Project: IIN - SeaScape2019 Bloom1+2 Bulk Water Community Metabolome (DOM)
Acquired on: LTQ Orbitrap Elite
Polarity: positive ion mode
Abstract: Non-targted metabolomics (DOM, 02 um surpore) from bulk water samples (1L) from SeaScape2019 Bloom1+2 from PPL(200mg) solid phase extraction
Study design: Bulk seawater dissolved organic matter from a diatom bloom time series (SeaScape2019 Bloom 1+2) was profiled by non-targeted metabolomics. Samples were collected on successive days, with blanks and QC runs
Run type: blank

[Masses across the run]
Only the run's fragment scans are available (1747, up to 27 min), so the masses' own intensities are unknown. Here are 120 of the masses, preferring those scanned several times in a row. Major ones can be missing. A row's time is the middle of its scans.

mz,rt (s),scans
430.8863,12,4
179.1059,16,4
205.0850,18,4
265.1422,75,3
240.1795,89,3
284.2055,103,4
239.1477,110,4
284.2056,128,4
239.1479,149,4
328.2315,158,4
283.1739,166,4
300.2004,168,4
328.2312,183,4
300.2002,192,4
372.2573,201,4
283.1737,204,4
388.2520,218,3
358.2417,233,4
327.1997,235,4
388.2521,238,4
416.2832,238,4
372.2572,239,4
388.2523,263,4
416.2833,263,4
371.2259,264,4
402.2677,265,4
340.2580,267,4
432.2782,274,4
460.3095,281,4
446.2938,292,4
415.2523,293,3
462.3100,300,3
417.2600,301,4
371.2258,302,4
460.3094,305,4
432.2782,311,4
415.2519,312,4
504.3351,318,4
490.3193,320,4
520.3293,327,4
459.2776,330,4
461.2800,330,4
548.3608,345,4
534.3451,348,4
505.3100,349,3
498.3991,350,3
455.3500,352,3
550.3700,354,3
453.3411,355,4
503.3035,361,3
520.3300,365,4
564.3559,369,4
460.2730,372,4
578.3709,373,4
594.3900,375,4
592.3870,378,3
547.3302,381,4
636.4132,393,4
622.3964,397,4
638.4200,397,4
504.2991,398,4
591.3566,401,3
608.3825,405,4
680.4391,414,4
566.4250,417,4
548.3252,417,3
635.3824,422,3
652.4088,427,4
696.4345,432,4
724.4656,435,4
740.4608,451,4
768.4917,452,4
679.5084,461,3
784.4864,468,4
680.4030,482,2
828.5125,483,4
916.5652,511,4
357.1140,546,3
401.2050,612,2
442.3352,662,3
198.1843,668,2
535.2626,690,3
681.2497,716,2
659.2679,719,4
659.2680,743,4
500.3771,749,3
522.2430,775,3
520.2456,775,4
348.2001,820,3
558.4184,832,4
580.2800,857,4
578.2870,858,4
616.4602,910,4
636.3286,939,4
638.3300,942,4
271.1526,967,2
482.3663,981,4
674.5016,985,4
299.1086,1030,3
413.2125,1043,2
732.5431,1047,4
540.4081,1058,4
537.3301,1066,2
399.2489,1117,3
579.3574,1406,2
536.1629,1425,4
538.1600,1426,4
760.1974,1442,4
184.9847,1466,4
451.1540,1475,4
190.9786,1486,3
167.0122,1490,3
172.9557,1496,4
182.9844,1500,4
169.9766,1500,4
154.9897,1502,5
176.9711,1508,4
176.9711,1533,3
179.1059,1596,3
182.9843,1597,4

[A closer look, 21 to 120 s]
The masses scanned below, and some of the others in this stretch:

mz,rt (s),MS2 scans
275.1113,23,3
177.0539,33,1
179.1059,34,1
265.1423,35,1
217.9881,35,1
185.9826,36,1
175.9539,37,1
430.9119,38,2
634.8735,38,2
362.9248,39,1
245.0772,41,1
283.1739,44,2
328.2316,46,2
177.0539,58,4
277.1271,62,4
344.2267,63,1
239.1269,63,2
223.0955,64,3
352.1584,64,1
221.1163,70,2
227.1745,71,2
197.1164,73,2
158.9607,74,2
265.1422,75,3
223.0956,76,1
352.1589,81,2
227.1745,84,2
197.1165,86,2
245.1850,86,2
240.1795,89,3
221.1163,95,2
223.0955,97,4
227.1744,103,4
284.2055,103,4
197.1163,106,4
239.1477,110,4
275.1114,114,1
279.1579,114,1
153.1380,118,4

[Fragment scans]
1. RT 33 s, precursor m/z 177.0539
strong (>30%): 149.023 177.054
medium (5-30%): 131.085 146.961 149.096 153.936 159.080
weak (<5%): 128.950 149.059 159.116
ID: Ion formula probably C10H9O3+.
Structure candidates for C10H10O4 [M+H-H2O]+, most likely first:
Monoethyl phthalate, CCOC(=O)c1ccccc1C(=O)O 12%
something else 88%
Peak assignments:
149.023 = C8H5O3+ (loss of C2H4)
149.059 = C9H9O2+ (loss of CO)
177.054 = precursor

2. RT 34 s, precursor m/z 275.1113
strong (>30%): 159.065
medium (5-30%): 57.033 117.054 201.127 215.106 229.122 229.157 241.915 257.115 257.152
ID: Ion formula probably C12H19O7+.
Structure candidates for C12H18O7 [M+H]+, most likely first:
2,3-diacetyloxypropyl 4-oxopentanoate, CC(=O)CCC(=O)OCC(COC(C)=O)OC(C)=O 9%
CC(=O)CCC(=O)OC(COC(C)=O)COC(C)=O (in silico) 8%
something else 83%
Peak assignments:
57.033 = C3H5O+
117.054 = C5H9O3+
159.065 = C7H11O4+

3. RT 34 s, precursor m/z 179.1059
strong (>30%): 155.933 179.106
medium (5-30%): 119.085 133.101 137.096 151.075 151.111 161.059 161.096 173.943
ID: Ion formula C11H15O2+; adduct and structure open. This scan alone may not settle the call.

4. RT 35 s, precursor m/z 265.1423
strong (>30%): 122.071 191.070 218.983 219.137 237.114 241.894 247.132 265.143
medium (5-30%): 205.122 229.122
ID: Ion C15H21O4+, likely [M+H]+ of C15H20O4; structure open.
Peak assignments:
191.070 = C11H11O3+ (loss of C4H10O)
205.122 = C13H17O2+ (loss of C2H4O2)
219.137 = C14H19O2+ (loss of CH2O2)
229.122 = C15H17O2+ (loss of 2 H2O)
247.132 = C15H19O3+ (loss of H2O)
265.143 = precursor

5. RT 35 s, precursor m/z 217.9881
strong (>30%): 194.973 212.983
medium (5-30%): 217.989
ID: Likely inorganic or metal-containing ion.

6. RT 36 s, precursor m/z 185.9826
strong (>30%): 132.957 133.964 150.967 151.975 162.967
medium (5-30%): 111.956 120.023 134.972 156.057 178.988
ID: Likely inorganic or metal-containing ion.

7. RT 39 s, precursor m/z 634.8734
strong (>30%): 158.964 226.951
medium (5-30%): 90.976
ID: Likely salt cluster ion.

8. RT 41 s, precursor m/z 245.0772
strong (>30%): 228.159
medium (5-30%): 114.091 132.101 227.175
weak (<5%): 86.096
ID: Ion formula probably C12H14NaO4+. This spectrum alone may not be enough to confirm it. Much of the strong signal is not assigned to this ion.

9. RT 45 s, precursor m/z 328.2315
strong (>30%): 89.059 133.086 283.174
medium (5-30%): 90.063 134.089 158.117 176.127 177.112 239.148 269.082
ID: [M+NH4]+ of C14H30O7; best candidate, uncertain: CCOCCOCCOCCOCCOCCOCCO.
Structure candidates for C14H30O7 [M+NH4]+, most likely first:
CCOCCOCCOCCOCCOCCOCCO 60%
something else 40%
Peak assignments:
89.059 = C4H9O2+
133.086 = C6H13O3+
158.117 = C8H16NO2+
176.127 = C8H18NO3+
177.112 = C8H17O4+
239.148 = C10H23O6+ (loss of C4H11NO)
283.174 = C12H27O7+ (loss of C2H7N)

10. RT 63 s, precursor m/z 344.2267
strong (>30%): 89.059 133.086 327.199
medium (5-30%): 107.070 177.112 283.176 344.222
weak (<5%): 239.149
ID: heptaethylene glycol, OCCOCCOCCOCCOCCOCCOCCO; C14H30O8, [M+NH4]+. No standard was run.
Structure candidates for C14H30O8 [M+NH4]+, most likely first:
heptaethylene glycol, OCCOCCOCCOCCOCCOCCOCCO 95%
something else 5%
Peak assignments:
89.059 = C4H9O2+ (*CCOCCO)
107.070 = C4H11O3+ (*OCCOCCO)
133.086 = C6H13O3+ (*CCOCCOCCO)
177.112 = C8H17O4+ (*CCOCCOCCOCCO)
239.149 = C10H23O6+ (*OCCOCCOCCOCCOCCO)
327.199 = C14H31O8+ (loss of NH3)

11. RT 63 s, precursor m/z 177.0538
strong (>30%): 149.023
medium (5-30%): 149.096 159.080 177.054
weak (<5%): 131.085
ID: Likely Monoethyl phthalate, CCOC(=O)c1ccccc1C(=O)O or a close isomer (C10H10O4, [M+H-H2O]+).
Structure candidates for C10H10O4 [M+H-H2O]+, most likely first:
Monoethyl phthalate, CCOC(=O)c1ccccc1C(=O)O 46%
something else 54%
Peak assignments:
149.023 = C8H5O3+ (loss of C2H4)
177.054 = precursor

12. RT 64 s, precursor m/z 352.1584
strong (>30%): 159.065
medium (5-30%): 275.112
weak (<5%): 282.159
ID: Ion C14H26NO9+, likely [M+NH4]+ of C14H22O9; structure open.
Structure candidates for C14H22O9 [M+NH4]+, most likely first:
[2-acetyloxy-3-(2,3-diacetyloxypropoxy)propyl] acetate, CC(=O)OCC(COCC(COC(C)=O)OC(C)=O)OC(C)=O 45%
CC(=O)OCC(COC(C)=O)OC(COC(C)=O)COC(C)=O 13%
CC(=O)OCC(COC(C)=O)OCC(COC(C)=O)OC(C)=O 9%
something else 33%
Peak assignments:
159.065 = C7H11O4+
275.112 = C12H19O7+ (loss of C2H7NO2)

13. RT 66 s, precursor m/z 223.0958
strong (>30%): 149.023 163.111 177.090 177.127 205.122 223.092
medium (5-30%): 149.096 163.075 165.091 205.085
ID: Ion C12H15O4+, likely [M+H]+ of C12H14O4; structure open.
Structure candidates for C12H14O4 [M+H]+, most likely first:
Diethyl phthalate, CCOC(=O)c1ccccc1C(=O)OCC 11%
Monobutyl phthalate, CCCCOC(=O)c1ccccc1C(=O)O 6%
something else 83%
Peak assignments:
149.023 = C8H5O3+ (loss of C4H10O)
149.096 = C10H13O+ (loss of C2H2O3)
163.075 = C10H11O2+ (loss of C2H4O2)
165.091 = C10H13O2+ (loss of C2H2O2)
177.090 = C11H13O2+ (loss of CH2O2)
205.085 = C12H13O3+ (loss of H2O)

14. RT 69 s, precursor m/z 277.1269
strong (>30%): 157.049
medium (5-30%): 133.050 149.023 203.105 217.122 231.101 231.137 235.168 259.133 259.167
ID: Likely Triethyl citrate, CCOC(=O)CC(O)(CC(=O)OCC)C(=O)OCC or a close isomer (C12H20O7, [M+H]+).
Structure candidates for C12H20O7 [M+H]+, most likely first:
Triethyl citrate, CCOC(=O)CC(O)(CC(=O)OCC)C(=O)OCC 29%
diethyl 3-hydroxy-3-(2-methoxyacetyl)pentanedioate, CCOC(=O)CC(O)(CC(=O)OCC)C(=O)COC 3%
something else 68%
Peak assignments:
133.050 = C5H9O4+
149.023 = C8H5O3+
157.049 = C7H9O4+

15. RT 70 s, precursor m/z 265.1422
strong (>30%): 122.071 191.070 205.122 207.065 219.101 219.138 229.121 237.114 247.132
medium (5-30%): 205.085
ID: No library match. No confident formula. Losses from the precursor: H2O to 247.132, 2 H2O to 229.121, CH2O2 to 219.138, C2H4O2 to 205.122. Small ions: 122.071 C6H8N3+.

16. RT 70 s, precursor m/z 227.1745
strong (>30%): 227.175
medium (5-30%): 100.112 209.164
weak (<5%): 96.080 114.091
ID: Ion C12H23N2O2+, likely [M+H]+ of C12H22N2O2; structure open.
Structure candidates for C12H22N2O2 [M+H]+, most likely first:
1,8-diazacyclotetradeca-7,14-diene-7,14-diol, OC1=NCCCCCC(O)=NCCCCC1 25%
1,8-diazacyclotetradecane-2,7-dione, O=C1CCCCC(=O)NCCCCCCN1 11%
6-(3,4,5,6-tetrahydro-2H-azepin-7-ylamino)hexanoic acid, O=C(O)CCCCCNC1=NCCCCC1 6%
something else 58%
Peak assignments:
96.080 = C6H10N+
100.112 = C6H14N+
114.091 = C6H12NO+
209.164 = C12H21N2O+ (loss of H2O)
227.175 = precursor

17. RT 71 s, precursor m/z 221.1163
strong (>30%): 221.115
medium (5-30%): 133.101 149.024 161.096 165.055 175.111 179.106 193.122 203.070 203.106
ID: Ion formula C13H17O3+; adduct and structure open.
Peak assignments:
133.101 = C10H13+ (loss of C3H4O3)
161.096 = C11H13O+ (loss of C2H4O2)
165.055 = C9H9O3+ (loss of C4H8)
175.111 = C12H15O+ (loss of CH2O2)
179.106 = C11H15O2+ (loss of C2H2O)
193.122 = C12H17O2+ (loss of CO)
203.106 = C13H15O2+ (loss of H2O)
221.115 = precursor

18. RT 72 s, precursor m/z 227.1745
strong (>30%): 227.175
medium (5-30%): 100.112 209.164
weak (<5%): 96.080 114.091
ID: Ion C12H23N2O2+, likely [M+H]+ of C12H22N2O2; structure open.
Structure candidates for C12H22N2O2 [M+H]+, most likely first:
1,8-diazacyclotetradeca-7,14-diene-7,14-diol, OC1=NCCCCCC(O)=NCCCCC1 25%
1,8-diazacyclotetradecane-2,7-dione, O=C1CCCCC(=O)NCCCCCCN1 11%
6-(3,4,5,6-tetrahydro-2H-azepin-7-ylamino)hexanoic acid, O=C(O)CCCCCNC1=NCCCCC1 6%
something else 58%
Peak assignments:
96.080 = C6H10N+
100.112 = C6H14N+
114.091 = C6H12NO+
209.164 = C12H21N2O+ (loss of H2O)
227.175 = precursor

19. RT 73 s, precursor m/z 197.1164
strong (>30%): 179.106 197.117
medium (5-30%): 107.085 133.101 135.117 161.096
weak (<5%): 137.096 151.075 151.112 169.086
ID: C11H16O3, [M+H]+: Loliolide or an isomer (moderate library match). CC1(C)CC(O)CC2(C)OC(=O)C=C12.
Peak assignments:
107.085 = C8H11+ (loss of C3H6O3)
133.101 = C10H13+ (loss of CH2O2 + H2O)
135.117 = C10H15+ (loss of CH2O3)
137.096 = C9H13O+ (loss of C2H4O2)
151.075 = C9H11O2+ (loss of C2H6O)
151.112 = C10H15O+ (loss of CH2O2)
161.096 = C11H13O+ (loss of 2 H2O)
179.106 = C11H15O2+ (loss of H2O)
197.117 = precursor

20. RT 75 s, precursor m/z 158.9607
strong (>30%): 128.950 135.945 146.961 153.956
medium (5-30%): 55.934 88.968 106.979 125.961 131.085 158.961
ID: Likely inorganic or metal-containing ion.

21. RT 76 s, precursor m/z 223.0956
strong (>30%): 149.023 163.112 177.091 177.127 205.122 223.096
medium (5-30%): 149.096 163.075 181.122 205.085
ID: Ion C12H15O4+, likely [M+H]+ of C12H14O4; structure open.
Structure candidates for C12H14O4 [M+H]+, most likely first:
Diethyl phthalate, CCOC(=O)c1ccccc1C(=O)OCC 11%
Monobutyl phthalate, CCCCOC(=O)c1ccccc1C(=O)O 6%
something else 83%
Peak assignments:
149.023 = C8H5O3+ (loss of C4H10O)
149.096 = C10H13O+ (loss of C2H2O3)
163.075 = C10H11O2+ (loss of C2H4O2)
177.091 = C11H13O2+ (loss of CH2O2)
205.085 = C12H13O3+ (loss of H2O)
223.096 = precursor

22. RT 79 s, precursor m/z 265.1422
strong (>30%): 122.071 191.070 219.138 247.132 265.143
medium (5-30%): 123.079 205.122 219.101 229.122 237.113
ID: Ion C15H21O4+, likely [M+H]+ of C15H20O4; structure open.
Peak assignments:
191.070 = C11H11O3+ (loss of C4H10O)
205.122 = C13H17O2+ (loss of C2H4O2)
219.101 = C13H15O3+ (loss of C2H6O)
219.138 = C14H19O2+ (loss of CH2O2)
229.122 = C15H17O2+ (loss of 2 H2O)
247.132 = C15H19O3+ (loss of H2O)
265.143 = precursor

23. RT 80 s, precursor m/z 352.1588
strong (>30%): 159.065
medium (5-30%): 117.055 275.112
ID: Ion C14H26NO9+, likely [M+NH4]+ of C14H22O9; structure open.
Structure candidates for C14H22O9 [M+NH4]+, most likely first:
[2-acetyloxy-3-(2,3-diacetyloxypropoxy)propyl] acetate, CC(=O)OCC(COCC(COC(C)=O)OC(C)=O)OC(C)=O 45%
CC(=O)OCC(COC(C)=O)OC(COC(C)=O)COC(C)=O 13%
CC(=O)OCC(COC(C)=O)OCC(COC(C)=O)OC(C)=O 9%
something else 33%
Peak assignments:
117.055 = C5H9O3+
159.065 = C7H11O4+
275.112 = C12H19O7+ (loss of C2H7NO2)

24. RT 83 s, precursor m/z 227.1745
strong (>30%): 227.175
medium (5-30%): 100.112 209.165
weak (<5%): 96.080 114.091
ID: Ion C12H23N2O2+, likely [M+H]+ of C12H22N2O2; structure open.
Structure candidates for C12H22N2O2 [M+H]+, most likely first:
1,8-diazacyclotetradeca-7,14-diene-7,14-diol, OC1=NCCCCCC(O)=NCCCCC1 25%
1,8-diazacyclotetradecane-2,7-dione, O=C1CCCCC(=O)NCCCCCCN1 11%
6-(3,4,5,6-tetrahydro-2H-azepin-7-ylamino)hexanoic acid, O=C(O)CCCCCNC1=NCCCCC1 6%
something else 58%
Peak assignments:
96.080 = C6H10N+
100.112 = C6H14N+
114.091 = C6H12NO+
209.165 = C12H21N2O+ (loss of H2O)
227.175 = precursor

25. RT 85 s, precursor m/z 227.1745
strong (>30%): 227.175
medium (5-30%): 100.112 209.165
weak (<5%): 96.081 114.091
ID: Ion C12H23N2O2+, likely [M+H]+ of C12H22N2O2; structure open.
Structure candidates for C12H22N2O2 [M+H]+, most likely first:
1,8-diazacyclotetradeca-7,14-diene-7,14-diol, OC1=NCCCCCC(O)=NCCCCC1 25%
1,8-diazacyclotetradecane-2,7-dione, O=C1CCCCC(=O)NCCCCCCN1 11%
6-(3,4,5,6-tetrahydro-2H-azepin-7-ylamino)hexanoic acid, O=C(O)CCCCCNC1=NCCCCC1 6%
something else 58%
Peak assignments:
96.081 = C6H10N+
100.112 = C6H14N+
114.091 = C6H12NO+
209.165 = C12H21N2O+ (loss of H2O)
227.175 = precursor

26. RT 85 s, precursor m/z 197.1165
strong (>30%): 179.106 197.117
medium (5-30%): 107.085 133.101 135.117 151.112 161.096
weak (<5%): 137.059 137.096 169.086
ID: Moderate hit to Loliolide, CC1(C)CC(O)CC2(C)OC(=O)C=C12; C11H16O3 as [M+H]+. The formula is firmer than the structure.
Peak assignments:
107.085 = C8H11+ (loss of C3H6O3)
133.101 = C10H13+ (loss of CH2O2 + H2O)
135.117 = C10H15+ (loss of CH2O3)
137.059 = C8H9O2+ (loss of C3H8O)
137.096 = C9H13O+ (loss of C2H4O2)
151.112 = C10H15O+ (loss of CH2O2)
161.096 = C11H13O+ (loss of 2 H2O)
179.106 = C11H15O2+ (loss of H2O)
197.117 = precursor

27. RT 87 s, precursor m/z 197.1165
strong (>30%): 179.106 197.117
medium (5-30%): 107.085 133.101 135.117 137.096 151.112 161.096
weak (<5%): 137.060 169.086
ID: Formula C11H16O3, ion [M+H]+. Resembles Loliolide (CC1(C)CC(O)CC2(C)OC(=O)C=C12) but not peak for peak; possibly an isomer.
Peak assignments:
107.085 = C8H11+ (loss of C3H6O3)
133.101 = C10H13+ (loss of CH2O2 + H2O)
135.117 = C10H15+ (loss of CH2O3)
137.060 = C8H9O2+ (loss of C3H8O)
137.096 = C9H13O+ (loss of C2H4O2)
151.112 = C10H15O+ (loss of CH2O2)
161.096 = C11H13O+ (loss of 2 H2O)
179.106 = C11H15O2+ (loss of H2O)
197.117 = precursor

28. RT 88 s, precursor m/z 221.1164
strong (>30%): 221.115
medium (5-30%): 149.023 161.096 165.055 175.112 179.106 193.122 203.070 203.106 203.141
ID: Ion formula C13H17O3+; adduct and structure open.
Peak assignments:
149.023 = C8H5O3+ (loss of C5H12)
161.096 = C11H13O+ (loss of C2H4O2)
165.055 = C9H9O3+ (loss of C4H8)
175.112 = C12H15O+ (loss of CH2O2)
179.106 = C11H15O2+ (loss of C2H2O)
193.122 = C12H17O2+ (loss of CO)
203.106 = C13H15O2+ (loss of H2O)
221.115 = precursor

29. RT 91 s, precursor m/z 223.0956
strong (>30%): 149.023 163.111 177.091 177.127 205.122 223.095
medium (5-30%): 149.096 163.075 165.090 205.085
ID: Ion C12H15O4+, likely [M+H]+ of C12H14O4; structure open.
Structure candidates for C12H14O4 [M+H]+, most likely first:
Diethyl phthalate, CCOC(=O)c1ccccc1C(=O)OCC 11%
Monobutyl phthalate, CCCCOC(=O)c1ccccc1C(=O)O 6%
something else 83%
Peak assignments:
149.023 = C8H5O3+ (loss of C4H10O)
149.096 = C10H13O+ (loss of C2H2O3)
163.075 = C10H11O2+ (loss of C2H4O2)
165.090 = C10H13O2+ (loss of C2H2O2)
177.091 = C11H13O2+ (loss of CH2O2)
205.085 = C12H13O3+ (loss of H2O)
223.095 = precursor

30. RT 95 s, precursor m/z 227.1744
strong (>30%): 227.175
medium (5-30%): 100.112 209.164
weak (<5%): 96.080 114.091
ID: Ion C12H23N2O2+, likely [M+H]+ of C12H22N2O2; structure open.
Structure candidates for C12H22N2O2 [M+H]+, most likely first:
1,8-diazacyclotetradeca-7,14-diene-7,14-diol, OC1=NCCCCCC(O)=NCCCCC1 25%
1,8-diazacyclotetradecane-2,7-dione, O=C1CCCCC(=O)NCCCCCCN1 11%
6-(3,4,5,6-tetrahydro-2H-azepin-7-ylamino)hexanoic acid, O=C(O)CCCCCNC1=NCCCCC1 6%
something else 58%
Peak assignments:
96.080 = C6H10N+
100.112 = C6H14N+
114.091 = C6H12NO+
209.164 = C12H21N2O+ (loss of H2O)
227.175 = precursor

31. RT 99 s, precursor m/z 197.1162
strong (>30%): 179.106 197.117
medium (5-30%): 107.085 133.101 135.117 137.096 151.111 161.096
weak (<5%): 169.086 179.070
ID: [M+H]+ of C11H16O3. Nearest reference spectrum Loliolide, CC12CC(O)CC(C)(C)C1=CC(=O)O2; the fit is partial, so an isomer is as likely.
Peak assignments:
107.085 = C8H11+ (loss of C3H6O3)
133.101 = C10H13+ (loss of CH2O2 + H2O)
135.117 = C10H15+ (loss of CH2O3)
137.096 = C9H13O+ (loss of C2H4O2)
151.111 = C10H15O+ (loss of CH2O2)
161.096 = C11H13O+ (loss of 2 H2O)
179.106 = C11H15O2+ (loss of H2O)
197.117 = precursor

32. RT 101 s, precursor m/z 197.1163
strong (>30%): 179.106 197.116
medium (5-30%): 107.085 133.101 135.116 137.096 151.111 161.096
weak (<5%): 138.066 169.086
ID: Formula C11H16O3, ion [M+H]+. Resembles Loliolide (CC1(C)CC(O)CC2(C)OC(=O)C=C12) but not peak for peak; possibly an isomer.
Peak assignments:
107.085 = C8H11+ (loss of C3H6O3)
133.101 = C10H13+ (loss of CH2O2 + H2O)
135.116 = C10H15+ (loss of CH2O3)
137.096 = C9H13O+ (loss of C2H4O2)
151.111 = C10H15O+ (loss of CH2O2)
161.096 = C11H13O+ (loss of 2 H2O)
179.106 = C11H15O2+ (loss of H2O)
197.116 = precursor

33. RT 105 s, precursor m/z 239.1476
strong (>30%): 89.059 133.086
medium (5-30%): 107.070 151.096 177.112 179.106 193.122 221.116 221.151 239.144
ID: Ion formula C10H23O6+; adduct and structure open. May be an in-source fragment.
Peak assignments:
89.059 = C4H9O2+
107.070 = C4H11O3+
133.086 = C6H13O3+
151.096 = C6H15O4+ (loss of C4H8O2)
177.112 = C8H17O4+ (loss of C2H6O2)

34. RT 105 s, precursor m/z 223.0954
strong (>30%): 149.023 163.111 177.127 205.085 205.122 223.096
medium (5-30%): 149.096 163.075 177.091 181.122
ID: Ion C12H15O4+, likely [M+H]+ of C12H14O4; structure open.
Structure candidates for C12H14O4 [M+H]+, most likely first:
Diethyl phthalate, CCOC(=O)c1ccccc1C(=O)OCC 11%
Monobutyl phthalate, CCCCOC(=O)c1ccccc1C(=O)O 6%
something else 83%
Peak assignments:
149.023 = C8H5O3+ (loss of C4H10O)
149.096 = C10H13O+ (loss of C2H2O3)
163.075 = C10H11O2+ (loss of C2H4O2)
177.091 = C11H13O2+ (loss of CH2O2)
205.085 = C12H13O3+ (loss of H2O)
223.096 = precursor

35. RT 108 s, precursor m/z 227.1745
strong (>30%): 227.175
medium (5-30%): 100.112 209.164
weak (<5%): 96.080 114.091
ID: Ion formula C12H23N2O2+; adduct and structure open.
Peak assignments:
96.080 = C6H10N+
100.112 = C6H14N+
114.091 = C6H12NO+
209.164 = C12H21N2O+ (loss of H2O)
227.175 = precursor

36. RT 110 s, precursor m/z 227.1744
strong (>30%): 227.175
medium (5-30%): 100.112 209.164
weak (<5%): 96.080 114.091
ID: Ion C12H23N2O2+, likely [M+H]+ of C12H22N2O2; structure open.
Structure candidates for C12H22N2O2 [M+H]+, most likely first:
1,8-diazacyclotetradeca-7,14-diene-7,14-diol, OC1=NCCCCCC(O)=NCCCCC1 25%
1,8-diazacyclotetradecane-2,7-dione, O=C1CCCCC(=O)NCCCCCCN1 11%
6-(3,4,5,6-tetrahydro-2H-azepin-7-ylamino)hexanoic acid, O=C(O)CCCCCNC1=NCCCCC1 6%
something else 58%
Peak assignments:
96.080 = C6H10N+
100.112 = C6H14N+
114.091 = C6H12NO+
209.164 = C12H21N2O+ (loss of H2O)
227.175 = precursor

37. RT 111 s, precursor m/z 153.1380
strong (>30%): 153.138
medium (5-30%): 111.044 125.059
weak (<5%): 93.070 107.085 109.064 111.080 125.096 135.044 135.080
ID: Ion formula probably C9H17N2+. This spectrum alone may not be enough to confirm it.

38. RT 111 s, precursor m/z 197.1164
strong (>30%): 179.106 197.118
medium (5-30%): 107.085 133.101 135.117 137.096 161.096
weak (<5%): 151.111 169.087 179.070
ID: Tentative: Loliolide (C11H16O3, [M+H]+), CC1(C)CC(O)CC2(C)OC(=O)C=C12, or a close isomer.
Peak assignments:
107.085 = C8H11+ (loss of C3H6O3)
133.101 = C10H13+ (loss of CH2O2 + H2O)
135.117 = C10H15+ (loss of CH2O3)
137.096 = C9H13O+ (loss of C2H4O2)
151.111 = C10H15O+ (loss of CH2O2)
161.096 = C11H13O+ (loss of 2 H2O)
179.106 = C11H15O2+ (loss of H2O)
197.118 = precursor

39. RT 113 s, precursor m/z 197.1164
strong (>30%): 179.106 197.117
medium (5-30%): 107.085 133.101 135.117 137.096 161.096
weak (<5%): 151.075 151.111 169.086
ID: Tentative: Loliolide (C11H16O3, [M+H]+), CC1(C)CC(O)CC2(C)OC(=O)C=C12, or a close isomer.
Peak assignments:
107.085 = C8H11+ (loss of C3H6O3)
133.101 = C10H13+ (loss of CH2O2 + H2O)
135.117 = C10H15+ (loss of CH2O3)
137.096 = C9H13O+ (loss of C2H4O2)
151.075 = C9H11O2+ (loss of C2H6O)
151.111 = C10H15O+ (loss of CH2O2)
161.096 = C11H13O+ (loss of 2 H2O)
179.106 = C11H15O2+ (loss of H2O)
197.117 = precursor

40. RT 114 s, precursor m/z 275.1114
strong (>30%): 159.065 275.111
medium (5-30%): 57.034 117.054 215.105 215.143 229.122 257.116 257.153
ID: Ion formula probably C12H19O7+.
Structure candidates for C12H18O7 [M+H]+, most likely first:
2,3-diacetyloxypropyl 4-oxopentanoate, CC(=O)CCC(=O)OCC(COC(C)=O)OC(C)=O 9%
CC(=O)CCC(=O)OC(COC(C)=O)COC(C)=O (in silico) 8%
something else 83%
Peak assignments:
57.034 = C3H5O+
117.054 = C5H9O3+
159.065 = C7H11O4+
275.111 = precursor

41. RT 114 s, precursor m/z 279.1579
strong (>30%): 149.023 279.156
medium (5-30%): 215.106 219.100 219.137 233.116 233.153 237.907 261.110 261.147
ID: Ion formula C16H23O4+; adduct and structure open.
Peak assignments:
149.023 = C8H5O3+
215.106 = C14H15O2+
219.100 = C13H15O3+ (loss of C3H8O)
219.137 = C14H19O2+ (loss of C2H4O2)
233.116 = C14H17O3+ (loss of C2H6O)
233.153 = C15H21O2+ (loss of CH2O2)
261.147 = C16H21O3+ (loss of H2O)
279.156 = precursor

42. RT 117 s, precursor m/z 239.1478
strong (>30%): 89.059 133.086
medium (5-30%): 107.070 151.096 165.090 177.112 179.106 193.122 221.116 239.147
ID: Ion formula C10H23O6+; adduct and structure open. May be an in-source fragment.
Peak assignments:
89.059 = C4H9O2+
107.070 = C4H11O3+
133.086 = C6H13O3+
151.096 = C6H15O4+ (loss of C4H8O2)
177.112 = C8H17O4+ (loss of C2H6O2)
239.147 = precursor

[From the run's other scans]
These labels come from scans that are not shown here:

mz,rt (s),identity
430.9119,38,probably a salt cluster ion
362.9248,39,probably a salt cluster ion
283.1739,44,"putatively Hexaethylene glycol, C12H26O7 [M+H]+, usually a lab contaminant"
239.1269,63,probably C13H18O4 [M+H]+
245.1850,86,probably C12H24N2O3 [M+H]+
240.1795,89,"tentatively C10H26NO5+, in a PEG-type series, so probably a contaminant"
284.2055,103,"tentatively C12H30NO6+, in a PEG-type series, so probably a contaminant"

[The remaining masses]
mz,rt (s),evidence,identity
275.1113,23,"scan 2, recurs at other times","tentatively C12H19O7+ (perhaps background, or a peak's tail)"
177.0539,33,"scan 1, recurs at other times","tentatively C10H9O3+ (perhaps background, or a peak's tail)"
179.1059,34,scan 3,probably C11H15O2+
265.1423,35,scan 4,probably C15H20O4 [M+H]+
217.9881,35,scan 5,probably an inorganic or metal-containing ion
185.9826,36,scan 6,probably an inorganic or metal-containing ion
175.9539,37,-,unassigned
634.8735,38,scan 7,probably a salt cluster ion
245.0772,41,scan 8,tentatively C12H14NaO4+ (the spectrum may be mixed)
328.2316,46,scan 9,"tentatively CCOCCOCCOCCOCCOCCOCCO, C14H30O7 [M+NH4]+, usually a lab contaminant"
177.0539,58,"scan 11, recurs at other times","likely Monoethyl phthalate or an isomer, C10H10O4 [M+H-H2O]+, usually a lab contaminant (perhaps background, or a peak's tail)"
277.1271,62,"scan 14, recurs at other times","likely Triethyl citrate or an isomer, C12H20O7 [M+H]+, usually a lab contaminant (perhaps background, or a peak's tail)"
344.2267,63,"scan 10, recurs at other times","heptaethylene glycol, C14H30O8 [M+NH4]+, usually a lab contaminant (perhaps background, or a peak's tail)"
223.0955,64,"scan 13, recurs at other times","probably C12H14O4 [M+H]+ (perhaps background, or a peak's tail)"
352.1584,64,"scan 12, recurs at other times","probably C14H22O9 [M+NH4]+ (perhaps background, or a peak's tail)"
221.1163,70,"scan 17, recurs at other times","C13H17O3+ (perhaps background, or a peak's tail)"
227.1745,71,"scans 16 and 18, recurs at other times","probably C12H22N2O2 [M+H]+ (perhaps background, or a peak's tail)"
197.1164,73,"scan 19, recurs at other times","tentatively Loliolide or an isomer, C11H16O3 [M+H]+ (perhaps background, or a peak's tail)"
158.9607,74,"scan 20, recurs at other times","probably an inorganic or metal-containing ion (perhaps background, or a peak's tail)"
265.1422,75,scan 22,probably C15H20O4 [M+H]+
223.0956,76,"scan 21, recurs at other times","probably C12H14O4 [M+H]+ (perhaps background, or a peak's tail)"
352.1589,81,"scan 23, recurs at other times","probably C14H22O9 [M+NH4]+ (perhaps background, or a peak's tail)"
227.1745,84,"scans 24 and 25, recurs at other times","probably C12H22N2O2 [M+H]+ (perhaps background, or a peak's tail)"
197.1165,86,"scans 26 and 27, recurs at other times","tentatively Loliolide or an isomer, C11H16O3 [M+H]+ (perhaps background, or a peak's tail)"
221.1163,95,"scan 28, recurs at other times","C13H17O3+ (perhaps background, or a peak's tail)"
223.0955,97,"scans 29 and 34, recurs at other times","probably C12H14O4 [M+H]+ (perhaps background, or a peak's tail)"
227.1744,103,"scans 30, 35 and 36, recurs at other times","probably C12H22N2O2 [M+H]+ (perhaps background, or a peak's tail)"
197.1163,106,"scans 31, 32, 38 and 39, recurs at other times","tentatively Loliolide or an isomer, C11H16O3 [M+H]+ (perhaps background, or a peak's tail)"
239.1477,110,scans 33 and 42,"C10H23O6+, in a PEG-type series, so probably a contaminant"
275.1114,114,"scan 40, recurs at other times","tentatively C12H19O7+ (perhaps background, or a peak's tail)"
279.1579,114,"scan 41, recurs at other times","C16H23O4+ (perhaps background, or a peak's tail)"
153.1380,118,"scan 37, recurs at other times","tentatively C9H17N2+ (perhaps background, or a peak's tail)"